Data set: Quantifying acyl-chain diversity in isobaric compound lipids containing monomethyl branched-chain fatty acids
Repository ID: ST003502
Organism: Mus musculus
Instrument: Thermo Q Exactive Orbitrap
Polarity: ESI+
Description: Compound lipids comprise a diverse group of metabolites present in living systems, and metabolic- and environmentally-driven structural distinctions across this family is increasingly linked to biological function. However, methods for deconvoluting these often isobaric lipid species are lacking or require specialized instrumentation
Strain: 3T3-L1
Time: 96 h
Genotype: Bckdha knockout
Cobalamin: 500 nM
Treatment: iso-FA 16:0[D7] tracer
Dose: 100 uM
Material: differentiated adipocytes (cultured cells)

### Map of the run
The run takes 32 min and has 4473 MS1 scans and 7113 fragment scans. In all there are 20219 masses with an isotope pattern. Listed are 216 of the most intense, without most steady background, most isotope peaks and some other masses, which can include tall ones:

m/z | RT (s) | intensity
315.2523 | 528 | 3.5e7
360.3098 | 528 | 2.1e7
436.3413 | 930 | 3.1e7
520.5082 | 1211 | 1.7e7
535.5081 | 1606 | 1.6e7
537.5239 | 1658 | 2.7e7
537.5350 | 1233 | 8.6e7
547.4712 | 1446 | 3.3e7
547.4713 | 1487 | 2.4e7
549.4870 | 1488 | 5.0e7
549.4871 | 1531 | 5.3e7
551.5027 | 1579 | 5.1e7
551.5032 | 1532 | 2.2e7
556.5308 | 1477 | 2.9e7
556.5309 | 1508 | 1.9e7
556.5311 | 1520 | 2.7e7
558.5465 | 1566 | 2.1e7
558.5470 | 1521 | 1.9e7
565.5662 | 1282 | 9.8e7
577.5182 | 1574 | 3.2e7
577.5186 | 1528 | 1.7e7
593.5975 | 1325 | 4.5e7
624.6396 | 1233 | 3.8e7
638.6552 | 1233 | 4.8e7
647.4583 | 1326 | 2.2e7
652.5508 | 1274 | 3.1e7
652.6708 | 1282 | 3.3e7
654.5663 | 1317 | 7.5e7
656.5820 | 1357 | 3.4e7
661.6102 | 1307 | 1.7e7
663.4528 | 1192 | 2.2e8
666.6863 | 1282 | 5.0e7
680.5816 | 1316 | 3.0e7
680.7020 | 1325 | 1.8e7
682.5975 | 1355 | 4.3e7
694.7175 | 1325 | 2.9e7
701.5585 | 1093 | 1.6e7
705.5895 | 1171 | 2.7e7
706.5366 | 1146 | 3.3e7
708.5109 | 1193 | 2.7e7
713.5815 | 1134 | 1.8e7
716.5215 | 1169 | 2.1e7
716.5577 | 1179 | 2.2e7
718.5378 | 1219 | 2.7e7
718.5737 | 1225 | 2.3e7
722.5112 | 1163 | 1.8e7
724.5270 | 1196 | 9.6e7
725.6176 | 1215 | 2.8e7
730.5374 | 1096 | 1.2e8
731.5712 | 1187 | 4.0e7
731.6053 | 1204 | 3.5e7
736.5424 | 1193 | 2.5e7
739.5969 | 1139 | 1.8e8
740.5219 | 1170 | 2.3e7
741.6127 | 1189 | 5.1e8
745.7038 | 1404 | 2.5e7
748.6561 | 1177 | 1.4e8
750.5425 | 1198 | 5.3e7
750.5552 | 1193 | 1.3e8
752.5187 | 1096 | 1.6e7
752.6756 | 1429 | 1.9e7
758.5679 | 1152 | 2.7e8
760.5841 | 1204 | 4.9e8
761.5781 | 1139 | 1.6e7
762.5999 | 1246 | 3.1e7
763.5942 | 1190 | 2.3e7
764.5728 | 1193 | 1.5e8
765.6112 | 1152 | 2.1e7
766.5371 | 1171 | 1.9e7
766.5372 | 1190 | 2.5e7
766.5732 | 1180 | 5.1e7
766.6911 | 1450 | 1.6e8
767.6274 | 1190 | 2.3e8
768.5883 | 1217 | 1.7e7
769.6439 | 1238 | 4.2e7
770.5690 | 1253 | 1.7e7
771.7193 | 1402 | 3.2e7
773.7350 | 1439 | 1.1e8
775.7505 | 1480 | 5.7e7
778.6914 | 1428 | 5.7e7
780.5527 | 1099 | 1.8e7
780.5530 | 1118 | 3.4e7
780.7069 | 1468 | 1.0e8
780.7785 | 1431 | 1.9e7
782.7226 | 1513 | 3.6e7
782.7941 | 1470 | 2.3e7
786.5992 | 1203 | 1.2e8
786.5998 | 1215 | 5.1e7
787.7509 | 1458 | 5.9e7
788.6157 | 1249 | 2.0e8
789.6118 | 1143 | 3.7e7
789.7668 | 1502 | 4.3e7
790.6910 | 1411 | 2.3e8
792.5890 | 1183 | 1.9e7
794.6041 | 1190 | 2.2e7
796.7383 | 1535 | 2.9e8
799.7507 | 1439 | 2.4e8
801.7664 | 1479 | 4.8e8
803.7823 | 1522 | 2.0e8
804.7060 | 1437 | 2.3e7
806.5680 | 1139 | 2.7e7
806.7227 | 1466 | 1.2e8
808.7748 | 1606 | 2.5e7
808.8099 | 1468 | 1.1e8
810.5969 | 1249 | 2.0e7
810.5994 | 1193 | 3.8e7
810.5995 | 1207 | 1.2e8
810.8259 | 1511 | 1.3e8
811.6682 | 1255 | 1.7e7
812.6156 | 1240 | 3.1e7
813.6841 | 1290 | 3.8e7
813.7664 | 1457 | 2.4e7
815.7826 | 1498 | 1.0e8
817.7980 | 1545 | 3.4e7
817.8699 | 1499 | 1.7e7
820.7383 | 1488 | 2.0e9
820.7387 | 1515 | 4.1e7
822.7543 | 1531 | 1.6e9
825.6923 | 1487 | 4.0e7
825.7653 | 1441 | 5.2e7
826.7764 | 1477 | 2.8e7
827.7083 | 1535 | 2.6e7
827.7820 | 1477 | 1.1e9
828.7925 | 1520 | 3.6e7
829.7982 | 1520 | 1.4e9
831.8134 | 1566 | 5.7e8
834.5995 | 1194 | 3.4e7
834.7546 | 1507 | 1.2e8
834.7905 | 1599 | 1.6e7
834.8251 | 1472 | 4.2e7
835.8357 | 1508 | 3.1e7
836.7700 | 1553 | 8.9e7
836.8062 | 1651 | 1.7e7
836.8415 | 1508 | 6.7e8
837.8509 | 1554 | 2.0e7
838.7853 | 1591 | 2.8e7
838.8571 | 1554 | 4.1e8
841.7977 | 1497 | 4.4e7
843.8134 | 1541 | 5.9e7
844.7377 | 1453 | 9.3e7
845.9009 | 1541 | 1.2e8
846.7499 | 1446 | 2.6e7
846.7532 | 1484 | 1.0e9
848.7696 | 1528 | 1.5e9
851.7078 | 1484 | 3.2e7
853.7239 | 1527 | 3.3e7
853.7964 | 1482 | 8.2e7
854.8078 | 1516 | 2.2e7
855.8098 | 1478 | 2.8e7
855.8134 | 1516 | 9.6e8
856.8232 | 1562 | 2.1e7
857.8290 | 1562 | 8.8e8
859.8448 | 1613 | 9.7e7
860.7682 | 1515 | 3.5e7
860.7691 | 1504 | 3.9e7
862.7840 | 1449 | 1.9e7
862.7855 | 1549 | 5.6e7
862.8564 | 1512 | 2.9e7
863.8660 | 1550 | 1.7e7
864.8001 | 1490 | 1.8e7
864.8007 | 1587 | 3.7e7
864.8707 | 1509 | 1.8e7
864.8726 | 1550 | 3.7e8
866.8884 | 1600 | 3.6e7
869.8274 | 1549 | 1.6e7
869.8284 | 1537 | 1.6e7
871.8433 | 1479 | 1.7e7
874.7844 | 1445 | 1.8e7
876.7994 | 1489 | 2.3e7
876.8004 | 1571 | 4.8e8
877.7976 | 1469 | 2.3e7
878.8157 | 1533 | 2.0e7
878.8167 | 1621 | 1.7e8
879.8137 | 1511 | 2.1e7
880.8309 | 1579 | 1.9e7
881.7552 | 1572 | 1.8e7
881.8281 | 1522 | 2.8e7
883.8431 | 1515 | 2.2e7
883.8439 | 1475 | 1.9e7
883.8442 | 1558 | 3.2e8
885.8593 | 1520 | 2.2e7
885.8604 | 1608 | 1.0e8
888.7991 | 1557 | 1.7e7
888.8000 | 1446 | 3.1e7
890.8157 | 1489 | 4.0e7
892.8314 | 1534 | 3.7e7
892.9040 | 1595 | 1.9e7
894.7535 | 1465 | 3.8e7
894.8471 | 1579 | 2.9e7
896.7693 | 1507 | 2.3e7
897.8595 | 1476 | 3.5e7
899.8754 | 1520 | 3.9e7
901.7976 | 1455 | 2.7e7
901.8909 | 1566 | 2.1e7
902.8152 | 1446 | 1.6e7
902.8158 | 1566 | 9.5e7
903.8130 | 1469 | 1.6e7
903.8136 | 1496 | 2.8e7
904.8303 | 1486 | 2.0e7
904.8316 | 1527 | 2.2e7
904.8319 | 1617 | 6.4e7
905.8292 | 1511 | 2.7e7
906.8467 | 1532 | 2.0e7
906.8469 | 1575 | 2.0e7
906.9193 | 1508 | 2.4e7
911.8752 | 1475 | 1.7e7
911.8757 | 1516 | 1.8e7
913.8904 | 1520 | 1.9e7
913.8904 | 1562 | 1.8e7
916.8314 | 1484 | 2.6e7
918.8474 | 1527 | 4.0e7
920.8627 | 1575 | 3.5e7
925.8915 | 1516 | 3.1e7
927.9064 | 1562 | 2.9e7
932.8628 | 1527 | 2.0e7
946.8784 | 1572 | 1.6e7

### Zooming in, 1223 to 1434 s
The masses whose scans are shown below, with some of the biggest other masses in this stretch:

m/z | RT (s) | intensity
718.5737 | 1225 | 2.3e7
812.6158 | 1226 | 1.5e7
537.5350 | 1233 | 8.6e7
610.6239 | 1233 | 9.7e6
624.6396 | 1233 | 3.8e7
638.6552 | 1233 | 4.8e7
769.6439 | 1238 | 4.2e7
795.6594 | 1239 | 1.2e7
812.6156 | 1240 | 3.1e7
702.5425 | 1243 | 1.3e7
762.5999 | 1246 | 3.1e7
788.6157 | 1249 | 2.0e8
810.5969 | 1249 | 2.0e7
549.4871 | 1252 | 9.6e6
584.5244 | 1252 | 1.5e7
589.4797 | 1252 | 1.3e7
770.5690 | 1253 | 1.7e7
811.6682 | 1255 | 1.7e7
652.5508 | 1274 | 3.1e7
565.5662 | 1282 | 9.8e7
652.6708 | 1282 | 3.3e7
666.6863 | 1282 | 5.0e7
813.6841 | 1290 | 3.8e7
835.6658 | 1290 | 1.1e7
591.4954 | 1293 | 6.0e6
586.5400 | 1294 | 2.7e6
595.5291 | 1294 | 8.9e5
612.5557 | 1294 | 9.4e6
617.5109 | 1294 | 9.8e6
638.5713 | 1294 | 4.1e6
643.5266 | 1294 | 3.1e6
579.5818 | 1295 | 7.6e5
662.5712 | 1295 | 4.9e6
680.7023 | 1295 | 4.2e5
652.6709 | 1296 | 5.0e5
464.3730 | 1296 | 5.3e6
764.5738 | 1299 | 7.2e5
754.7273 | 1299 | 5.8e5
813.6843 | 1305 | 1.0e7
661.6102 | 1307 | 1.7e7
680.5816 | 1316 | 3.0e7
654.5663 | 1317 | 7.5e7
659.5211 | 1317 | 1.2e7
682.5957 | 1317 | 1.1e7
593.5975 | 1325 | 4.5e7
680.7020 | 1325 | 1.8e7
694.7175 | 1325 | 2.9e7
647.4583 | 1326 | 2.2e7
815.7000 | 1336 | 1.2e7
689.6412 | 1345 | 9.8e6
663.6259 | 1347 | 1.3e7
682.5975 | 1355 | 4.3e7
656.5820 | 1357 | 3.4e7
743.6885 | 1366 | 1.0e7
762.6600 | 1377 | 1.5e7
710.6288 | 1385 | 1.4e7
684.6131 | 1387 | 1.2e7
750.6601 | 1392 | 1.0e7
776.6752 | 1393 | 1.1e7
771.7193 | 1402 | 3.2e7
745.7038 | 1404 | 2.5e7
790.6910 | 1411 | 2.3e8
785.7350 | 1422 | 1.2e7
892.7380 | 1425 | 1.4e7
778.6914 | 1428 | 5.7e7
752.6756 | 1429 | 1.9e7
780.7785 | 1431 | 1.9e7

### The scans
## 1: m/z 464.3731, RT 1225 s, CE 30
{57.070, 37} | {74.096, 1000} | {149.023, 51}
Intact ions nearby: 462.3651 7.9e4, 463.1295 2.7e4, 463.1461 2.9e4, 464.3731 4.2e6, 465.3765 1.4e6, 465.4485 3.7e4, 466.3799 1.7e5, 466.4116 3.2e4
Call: Ion formula probably C28H50NO4+. (p = 0.78).
Assigned peaks:
74.096 C4H12N+
149.023 C8H5O3+

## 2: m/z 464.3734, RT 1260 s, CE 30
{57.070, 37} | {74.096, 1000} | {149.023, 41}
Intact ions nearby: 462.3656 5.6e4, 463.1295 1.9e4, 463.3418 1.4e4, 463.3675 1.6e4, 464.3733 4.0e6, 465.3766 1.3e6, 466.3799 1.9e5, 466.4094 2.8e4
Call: Ion formula probably C28H50NO4+. (p = 0.78).
Assigned peaks:
74.096 C4H12N+
149.023 C8H5O3+

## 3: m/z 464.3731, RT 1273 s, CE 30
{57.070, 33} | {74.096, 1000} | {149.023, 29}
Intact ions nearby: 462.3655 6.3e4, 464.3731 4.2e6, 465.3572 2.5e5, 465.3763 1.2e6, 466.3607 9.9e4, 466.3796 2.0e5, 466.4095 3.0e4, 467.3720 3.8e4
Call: Ion formula probably C28H50NO4+. (p = 0.78).
Assigned peaks:
74.096 C4H12N+

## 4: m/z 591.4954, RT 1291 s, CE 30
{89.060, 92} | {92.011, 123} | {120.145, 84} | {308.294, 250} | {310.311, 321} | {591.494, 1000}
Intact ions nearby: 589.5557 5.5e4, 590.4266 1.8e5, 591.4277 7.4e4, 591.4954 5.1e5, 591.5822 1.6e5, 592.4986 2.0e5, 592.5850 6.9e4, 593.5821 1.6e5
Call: Ion formula C35H68NaO5+; adduct and structure open. This ion alone may not settle the call.

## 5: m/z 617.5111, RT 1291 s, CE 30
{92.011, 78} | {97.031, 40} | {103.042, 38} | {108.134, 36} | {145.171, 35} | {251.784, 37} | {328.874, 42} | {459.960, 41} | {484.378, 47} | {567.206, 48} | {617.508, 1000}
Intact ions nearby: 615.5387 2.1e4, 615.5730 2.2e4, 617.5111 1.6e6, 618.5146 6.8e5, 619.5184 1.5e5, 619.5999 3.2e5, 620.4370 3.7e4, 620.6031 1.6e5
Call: Ion formula C37H70NaO5+; adduct and structure open. This ion alone may not settle the call.

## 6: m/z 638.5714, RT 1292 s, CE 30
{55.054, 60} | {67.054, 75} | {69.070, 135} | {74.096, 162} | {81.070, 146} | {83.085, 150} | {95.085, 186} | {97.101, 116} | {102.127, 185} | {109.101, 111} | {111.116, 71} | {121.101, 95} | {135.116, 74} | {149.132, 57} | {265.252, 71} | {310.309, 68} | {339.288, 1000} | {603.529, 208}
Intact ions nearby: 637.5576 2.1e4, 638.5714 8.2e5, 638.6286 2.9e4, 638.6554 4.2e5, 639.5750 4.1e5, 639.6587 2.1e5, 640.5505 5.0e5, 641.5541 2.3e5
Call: Ion formula C39H76NO5+; adduct and structure open. (p = 1.00). Class: Glycerolipids.
Assigned peaks:
55.054 C4H7+
67.054 C5H7+
69.070 C5H9+
81.070 C6H9+
83.085 C6H11+
95.085 C7H11+
97.101 C7H13+
109.101 C8H13+
111.116 C8H15+
121.101 C9H13+
135.116 C10H15+
149.132 C11H17+
265.252 C18H33O+
310.309 C20H40NO+
339.288 C21H39O3+

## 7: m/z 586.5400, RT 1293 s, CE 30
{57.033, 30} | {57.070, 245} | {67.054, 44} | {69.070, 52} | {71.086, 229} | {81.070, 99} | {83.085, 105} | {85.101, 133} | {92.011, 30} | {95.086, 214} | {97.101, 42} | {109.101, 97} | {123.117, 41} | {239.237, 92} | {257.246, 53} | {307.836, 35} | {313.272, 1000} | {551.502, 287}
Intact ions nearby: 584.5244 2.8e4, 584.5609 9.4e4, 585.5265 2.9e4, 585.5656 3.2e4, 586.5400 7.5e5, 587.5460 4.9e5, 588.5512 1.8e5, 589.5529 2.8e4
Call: Level 3: DG 16:0_16:0 | C35H68O5 | [M+NH4]+.
Assigned peaks:
57.070 C4H9+
67.054 C5H7+
69.070 C5H9+
71.086 C5H11+
81.070 C6H9+
83.085 C6H11+
85.101 C6H13+
95.086 C7H11+
97.101 C7H13+
109.101 C8H13+
123.117 C9H15+
239.237 C16H31O+
257.246 C16H33O2+
313.272 C19H37O3+
551.502 C35H67O4+

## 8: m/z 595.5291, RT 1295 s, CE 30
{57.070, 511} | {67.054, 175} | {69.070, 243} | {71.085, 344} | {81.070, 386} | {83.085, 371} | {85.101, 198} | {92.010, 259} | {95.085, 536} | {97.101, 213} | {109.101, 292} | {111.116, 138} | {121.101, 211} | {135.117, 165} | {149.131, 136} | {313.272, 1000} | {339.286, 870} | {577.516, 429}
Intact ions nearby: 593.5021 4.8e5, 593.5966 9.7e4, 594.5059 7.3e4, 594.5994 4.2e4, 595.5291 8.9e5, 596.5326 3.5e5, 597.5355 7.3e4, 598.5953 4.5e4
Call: Comes out with scan 5, and together they fit one molecule, C37H70O5, as [M+Na]+ there and [M+H]+ here. The ion is then C37H71O5+.
Assigned peaks:
57.070 C4H9+
67.054 C5H7+
69.070 C5H9+
71.085 C5H11+
81.070 C6H9+
83.085 C6H11+
85.101 C6H13+
95.085 C7H11+
97.101 C7H13+
109.101 C8H13+
111.116 C8H15+
121.101 C9H13+
135.117 C10H15+
149.131 C11H17+
313.272 C19H37O3+
577.516 C37H69O4+

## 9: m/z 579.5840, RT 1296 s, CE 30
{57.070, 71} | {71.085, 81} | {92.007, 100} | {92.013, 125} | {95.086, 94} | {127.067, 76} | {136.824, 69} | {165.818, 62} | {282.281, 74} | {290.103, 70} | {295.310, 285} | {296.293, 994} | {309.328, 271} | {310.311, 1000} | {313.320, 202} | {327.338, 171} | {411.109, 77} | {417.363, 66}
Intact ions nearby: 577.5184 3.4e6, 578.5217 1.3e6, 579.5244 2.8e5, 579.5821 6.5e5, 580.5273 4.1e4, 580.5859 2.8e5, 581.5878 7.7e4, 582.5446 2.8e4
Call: Likely N-[2-(heptadecanoylamino)ethyl]octadecanamide, CCCCCCCCCCCCCCCCCC(=O)NCCNC(=O)CCCCCCCCCCCCCCCC or a close isomer (C37H74N2O2, [M+H]+). (p = 0.72).
Assigned peaks:
57.070 C4H9+
71.085 C5H11+
95.086 C7H11+
295.310 C19H39N2+
296.293 C19H38NO+
310.311 C20H40NO+
313.320 C19H41N2O+

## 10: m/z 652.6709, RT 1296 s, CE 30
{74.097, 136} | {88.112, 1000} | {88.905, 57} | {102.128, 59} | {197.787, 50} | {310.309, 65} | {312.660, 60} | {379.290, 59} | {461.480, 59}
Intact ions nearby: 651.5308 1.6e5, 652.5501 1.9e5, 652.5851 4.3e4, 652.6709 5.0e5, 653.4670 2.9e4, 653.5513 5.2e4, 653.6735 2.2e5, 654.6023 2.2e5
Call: Low-mass fragments fit 102.128 C6H16N+, 88.112 C5H14N+, 74.097 C4H12N+. Formula candidates: C41H86N3O2+ 0.46.

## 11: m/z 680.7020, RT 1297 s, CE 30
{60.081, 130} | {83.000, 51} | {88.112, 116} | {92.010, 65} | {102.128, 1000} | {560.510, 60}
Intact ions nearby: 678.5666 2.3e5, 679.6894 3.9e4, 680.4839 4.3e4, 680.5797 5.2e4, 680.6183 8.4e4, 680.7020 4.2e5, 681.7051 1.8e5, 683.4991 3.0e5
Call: Formula candidates: C43H90N3O2+ 0.54. Assuming C43H90N3O2+: assigned product ions: 102.128 C6H16N+, 88.112 C5H14N+, 60.081 C3H10N+.

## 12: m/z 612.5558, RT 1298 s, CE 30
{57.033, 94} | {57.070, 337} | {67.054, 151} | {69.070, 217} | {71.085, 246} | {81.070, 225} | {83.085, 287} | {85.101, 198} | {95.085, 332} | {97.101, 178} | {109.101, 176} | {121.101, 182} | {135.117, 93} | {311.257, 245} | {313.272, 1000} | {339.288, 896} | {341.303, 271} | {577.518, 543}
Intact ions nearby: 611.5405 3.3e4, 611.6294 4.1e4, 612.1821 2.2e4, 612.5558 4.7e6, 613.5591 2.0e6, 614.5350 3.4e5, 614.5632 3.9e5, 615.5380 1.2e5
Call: Comes out with scan 5, and the two masses fit one molecule, C37H70O5, as [M+Na]+ there and [M+NH4]+ here. Fragments are those of a diacylglycerol. Mass fits DG 16:0_18:1, C37H70O5, as [M+NH4]+.
Assigned peaks:
57.033 C3H5O+
57.070 C4H9+
67.054 C5H7+
69.070 C5H9+
71.085 C5H11+
81.070 C6H9+
83.085 C6H11+
85.101 C6H13+
95.085 C7H11+
97.101 C7H13+
109.101 C8H13+
121.101 C9H13+
135.117 C10H15+
311.257 C19H35O3+
313.272 C19H37O3+
339.288 C21H39O3+
341.303 C21H41O3+
577.518 C37H69O4+

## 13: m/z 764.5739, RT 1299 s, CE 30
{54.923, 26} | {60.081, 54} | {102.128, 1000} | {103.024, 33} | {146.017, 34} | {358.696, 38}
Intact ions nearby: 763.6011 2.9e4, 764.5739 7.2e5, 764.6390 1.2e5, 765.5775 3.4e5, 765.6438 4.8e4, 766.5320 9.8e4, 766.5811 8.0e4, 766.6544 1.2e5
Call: Low-mass fragments fit 102.128 C6H16N+, 60.081 C3H10N+.

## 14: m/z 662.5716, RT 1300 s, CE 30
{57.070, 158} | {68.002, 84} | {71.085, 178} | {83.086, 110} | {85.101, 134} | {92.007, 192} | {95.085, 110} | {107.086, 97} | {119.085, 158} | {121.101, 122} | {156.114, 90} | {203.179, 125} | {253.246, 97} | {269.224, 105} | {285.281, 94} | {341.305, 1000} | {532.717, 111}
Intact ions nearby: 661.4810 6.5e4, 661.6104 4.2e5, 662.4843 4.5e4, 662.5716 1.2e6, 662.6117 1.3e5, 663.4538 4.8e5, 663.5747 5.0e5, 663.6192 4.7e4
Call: Ion C41H76NO5+, likely [M+NH4]+ of C41H72O5; structure open. (p = 0.81).
Assigned peaks:
57.070 C4H9+
71.085 C5H11+
83.086 C6H11+
85.101 C6H13+
95.085 C7H11+
107.086 C8H11+
119.085 C9H11+
121.101 C9H13+
203.179 C15H23+
341.305 C21H41O3+

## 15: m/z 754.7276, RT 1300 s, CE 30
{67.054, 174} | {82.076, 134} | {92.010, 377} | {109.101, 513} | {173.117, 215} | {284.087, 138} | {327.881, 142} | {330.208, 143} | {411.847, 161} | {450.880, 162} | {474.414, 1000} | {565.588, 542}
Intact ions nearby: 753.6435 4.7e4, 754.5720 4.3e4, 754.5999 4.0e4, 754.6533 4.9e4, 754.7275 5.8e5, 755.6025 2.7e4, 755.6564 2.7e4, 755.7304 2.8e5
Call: Ion formula C47H96NO5+; adduct and structure open. (p = 0.92).
Assigned peaks:
67.054 C5H7+
109.101 C8H13+
173.117 C9H17O3+
474.414 C27H56NO5+

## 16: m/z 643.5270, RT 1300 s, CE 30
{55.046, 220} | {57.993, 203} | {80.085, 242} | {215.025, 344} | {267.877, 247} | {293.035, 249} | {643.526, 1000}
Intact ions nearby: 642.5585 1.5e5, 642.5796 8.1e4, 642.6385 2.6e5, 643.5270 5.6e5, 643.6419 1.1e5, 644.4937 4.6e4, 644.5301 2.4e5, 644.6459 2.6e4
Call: Ion formula C39H72NaO5+; adduct and structure open. This ion alone may not settle the call. Much of the strong signal is not assigned to this ion.

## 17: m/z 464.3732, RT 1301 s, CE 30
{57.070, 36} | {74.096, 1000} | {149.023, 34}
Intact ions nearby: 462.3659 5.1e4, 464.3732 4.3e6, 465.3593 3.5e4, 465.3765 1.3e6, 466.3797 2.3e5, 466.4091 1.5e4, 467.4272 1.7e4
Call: Ion formula probably C28H50NO4+. (p = 0.78).
Assigned peaks:
74.096 C4H12N+

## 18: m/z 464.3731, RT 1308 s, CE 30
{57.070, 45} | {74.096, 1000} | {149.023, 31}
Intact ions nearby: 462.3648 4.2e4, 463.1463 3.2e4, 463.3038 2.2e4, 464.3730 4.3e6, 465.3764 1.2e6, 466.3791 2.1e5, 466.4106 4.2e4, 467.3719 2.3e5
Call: Ion formula probably C28H50NO4+. (p = 0.78).
Assigned peaks:
57.070 C4H9+
74.096 C4H12N+

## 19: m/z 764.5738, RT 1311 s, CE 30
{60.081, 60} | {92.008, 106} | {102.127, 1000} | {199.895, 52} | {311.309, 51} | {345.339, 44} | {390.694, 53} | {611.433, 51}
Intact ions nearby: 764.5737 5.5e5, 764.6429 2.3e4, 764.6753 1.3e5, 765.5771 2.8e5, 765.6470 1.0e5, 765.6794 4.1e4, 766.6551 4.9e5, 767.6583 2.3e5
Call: Low-mass fragments fit 102.127 C6H16N+, 60.081 C3H10N+.

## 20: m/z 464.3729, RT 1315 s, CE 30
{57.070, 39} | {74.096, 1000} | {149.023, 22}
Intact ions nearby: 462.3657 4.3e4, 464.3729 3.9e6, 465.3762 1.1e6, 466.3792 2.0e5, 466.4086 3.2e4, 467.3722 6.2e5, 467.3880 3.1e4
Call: Ion formula probably C28H50NO4+. (p = 0.78).
Assigned peaks:
74.096 C4H12N+

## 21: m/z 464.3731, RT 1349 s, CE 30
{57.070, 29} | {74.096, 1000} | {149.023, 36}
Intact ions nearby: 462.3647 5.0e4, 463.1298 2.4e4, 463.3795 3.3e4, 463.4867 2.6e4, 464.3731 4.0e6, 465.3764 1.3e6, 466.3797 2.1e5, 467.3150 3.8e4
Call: Ion formula probably C28H50NO4+. (p = 0.78).
Assigned peaks:
74.096 C4H12N+

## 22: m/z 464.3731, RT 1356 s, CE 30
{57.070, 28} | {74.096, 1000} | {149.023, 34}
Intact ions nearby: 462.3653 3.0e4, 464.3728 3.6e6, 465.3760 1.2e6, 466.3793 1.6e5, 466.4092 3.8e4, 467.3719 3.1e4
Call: Ion formula probably C28H50NO4+. (p = 0.78).
Assigned peaks:
74.096 C4H12N+

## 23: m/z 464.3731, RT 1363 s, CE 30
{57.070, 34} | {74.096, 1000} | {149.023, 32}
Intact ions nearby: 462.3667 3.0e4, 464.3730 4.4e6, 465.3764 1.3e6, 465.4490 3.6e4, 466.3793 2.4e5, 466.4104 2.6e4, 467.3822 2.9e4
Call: Ion formula probably C28H50NO4+. (p = 0.78).
Assigned peaks:
74.096 C4H12N+

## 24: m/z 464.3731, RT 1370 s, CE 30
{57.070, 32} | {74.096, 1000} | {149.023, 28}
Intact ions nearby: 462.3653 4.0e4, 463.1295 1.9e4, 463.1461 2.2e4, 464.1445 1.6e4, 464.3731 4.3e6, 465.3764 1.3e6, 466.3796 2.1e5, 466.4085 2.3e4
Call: Ion formula probably C28H50NO4+. (p = 0.78).
Assigned peaks:
74.096 C4H12N+

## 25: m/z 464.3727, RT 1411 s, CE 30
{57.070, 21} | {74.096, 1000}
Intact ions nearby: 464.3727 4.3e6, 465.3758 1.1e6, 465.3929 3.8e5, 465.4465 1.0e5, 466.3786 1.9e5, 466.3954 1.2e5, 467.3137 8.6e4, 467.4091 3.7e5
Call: Ion formula probably C28H50NO4+. (p = 0.78).
Assigned peaks:
74.096 C4H12N+

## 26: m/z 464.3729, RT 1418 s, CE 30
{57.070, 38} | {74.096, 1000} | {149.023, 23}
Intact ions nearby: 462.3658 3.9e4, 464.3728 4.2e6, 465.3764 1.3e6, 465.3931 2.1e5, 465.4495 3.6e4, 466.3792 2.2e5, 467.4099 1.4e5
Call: Ion formula probably C28H50NO4+. (p = 0.78).
Assigned peaks:
74.096 C4H12N+

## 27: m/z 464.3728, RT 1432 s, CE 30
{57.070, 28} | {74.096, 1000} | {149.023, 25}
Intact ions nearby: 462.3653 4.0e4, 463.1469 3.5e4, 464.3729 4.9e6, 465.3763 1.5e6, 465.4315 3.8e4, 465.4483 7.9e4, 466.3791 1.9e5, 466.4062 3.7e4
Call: Ion formula probably C28H50NO4+. (p = 0.78).
Assigned peaks:
74.096 C4H12N+

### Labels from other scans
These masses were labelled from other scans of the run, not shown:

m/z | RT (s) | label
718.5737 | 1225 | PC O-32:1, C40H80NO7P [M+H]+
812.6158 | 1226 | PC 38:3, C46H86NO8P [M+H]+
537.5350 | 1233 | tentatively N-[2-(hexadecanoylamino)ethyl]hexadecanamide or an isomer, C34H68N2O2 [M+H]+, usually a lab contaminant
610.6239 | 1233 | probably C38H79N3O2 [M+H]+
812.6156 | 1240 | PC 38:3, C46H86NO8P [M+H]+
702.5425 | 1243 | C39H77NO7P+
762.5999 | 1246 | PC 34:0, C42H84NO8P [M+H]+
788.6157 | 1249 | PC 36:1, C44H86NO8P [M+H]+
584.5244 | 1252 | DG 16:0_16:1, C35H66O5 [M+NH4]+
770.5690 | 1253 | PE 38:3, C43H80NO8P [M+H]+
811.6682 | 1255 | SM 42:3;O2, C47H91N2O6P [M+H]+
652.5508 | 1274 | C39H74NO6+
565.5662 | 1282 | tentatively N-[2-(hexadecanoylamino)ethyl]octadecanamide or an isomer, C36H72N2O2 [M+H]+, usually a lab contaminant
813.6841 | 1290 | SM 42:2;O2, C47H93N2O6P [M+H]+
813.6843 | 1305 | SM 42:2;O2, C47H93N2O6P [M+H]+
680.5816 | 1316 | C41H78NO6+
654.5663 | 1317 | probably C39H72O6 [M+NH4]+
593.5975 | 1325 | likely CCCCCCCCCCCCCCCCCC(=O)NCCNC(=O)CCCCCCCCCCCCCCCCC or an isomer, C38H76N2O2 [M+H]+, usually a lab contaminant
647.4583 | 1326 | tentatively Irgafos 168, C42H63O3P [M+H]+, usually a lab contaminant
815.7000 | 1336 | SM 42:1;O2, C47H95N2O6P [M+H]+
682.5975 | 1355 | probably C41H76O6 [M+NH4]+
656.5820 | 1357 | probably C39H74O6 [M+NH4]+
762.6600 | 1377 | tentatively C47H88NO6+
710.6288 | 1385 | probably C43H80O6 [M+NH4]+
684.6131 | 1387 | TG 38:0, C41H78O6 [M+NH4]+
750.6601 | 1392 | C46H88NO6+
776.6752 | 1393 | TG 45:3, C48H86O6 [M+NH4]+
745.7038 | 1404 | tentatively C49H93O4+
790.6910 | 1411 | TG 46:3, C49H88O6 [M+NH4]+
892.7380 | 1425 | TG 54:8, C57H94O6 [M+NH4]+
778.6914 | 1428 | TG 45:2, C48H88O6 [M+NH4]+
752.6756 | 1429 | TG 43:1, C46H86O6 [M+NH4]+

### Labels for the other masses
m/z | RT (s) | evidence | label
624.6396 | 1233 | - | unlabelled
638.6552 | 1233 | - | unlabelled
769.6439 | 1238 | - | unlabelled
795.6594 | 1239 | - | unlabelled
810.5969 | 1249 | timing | probably [M+Na]+ of the molecule that gives 788.6157 (PC 36:1)
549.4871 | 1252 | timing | probably [M+H-H2O]+ of the molecule that gives 584.5244 (DG 16:0_16:1)
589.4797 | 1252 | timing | probably [M+Na]+ of the molecule that gives 584.5244 (DG 16:0_16:1)
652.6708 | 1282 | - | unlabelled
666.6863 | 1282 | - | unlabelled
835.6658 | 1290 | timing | probably [M+Na]+ of the molecule that gives 813.6841 (SM 42:2;O2)
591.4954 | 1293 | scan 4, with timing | probably [M+Na]+ of the molecule that gives 586.5400 (DG 16:0_16:0)
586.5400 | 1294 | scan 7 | DG 16:0_16:0, C35H68O5 [M+NH4]+
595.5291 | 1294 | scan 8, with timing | probably [M+H]+ of the molecule that gives 612.5557 (DG 16:0_18:1)
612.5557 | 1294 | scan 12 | DG 16:0_18:1, C37H70O5 [M+NH4]+
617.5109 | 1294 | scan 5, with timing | probably [M+Na]+ of the molecule that gives 612.5557 (DG 16:0_18:1)
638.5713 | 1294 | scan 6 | C39H76NO5+
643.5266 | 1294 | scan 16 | probably C39H72NaO5+ (the spectrum may be mixed)
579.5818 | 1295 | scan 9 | likely N-[2-(heptadecanoylamino)ethyl]octadecanamide or an isomer, C37H74N2O2 [M+H]+, usually a lab contaminant
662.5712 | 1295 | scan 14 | probably C41H72O5 [M+NH4]+
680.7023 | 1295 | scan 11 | unlabelled
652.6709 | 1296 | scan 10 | unlabelled
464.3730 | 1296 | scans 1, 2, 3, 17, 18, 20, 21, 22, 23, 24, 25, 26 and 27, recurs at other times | tentatively C28H50NO4+ (perhaps background, or a peak's tail)
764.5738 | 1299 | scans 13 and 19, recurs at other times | unlabelled (perhaps background, or a peak's tail)
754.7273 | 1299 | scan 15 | C47H96NO5+
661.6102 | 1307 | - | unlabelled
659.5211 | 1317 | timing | probably [M+Na]+ of the molecule that gives 654.5663 (C39H72O6)
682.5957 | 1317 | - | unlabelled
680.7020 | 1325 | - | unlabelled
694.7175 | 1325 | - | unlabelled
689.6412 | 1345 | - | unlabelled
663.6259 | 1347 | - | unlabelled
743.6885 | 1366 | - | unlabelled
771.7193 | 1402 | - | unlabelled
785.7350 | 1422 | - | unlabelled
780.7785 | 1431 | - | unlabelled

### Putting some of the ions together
- At 1249 s, 2 masses probably come from one molecule, PC 36:1 (C44H86NO8P): 788.6157 [M+H]+ and 810.5969 [M+Na]+.
- At 1252 s, 3 masses probably come from one molecule, DG 16:0_16:1 (C35H66O5): 584.5244 [M+NH4]+, 589.4797 [M+Na]+ and 549.4871 [M+H-H2O]+.
- At 1290 s, 2 masses probably come from one molecule, SM 42:2;O2 (C47H93N2O6P): 813.6841 [M+H]+ and 835.6658 [M+Na]+.
- At 1294 s, 3 masses probably come from one molecule, DG 16:0_18:1 (C37H70O5): 612.5557 [M+NH4]+, 595.5291 [M+H]+ and 617.5109 [M+Na]+.
- At 1294 s, 2 masses probably come from one molecule, DG 16:0_16:0 (C35H68O5): 586.5400 [M+NH4]+ and 591.4954 [M+Na]+.
- At 1317 s, 2 masses probably come from one molecule, C39H72O6: 654.5663 [M+NH4]+ and 659.5211 [M+Na]+.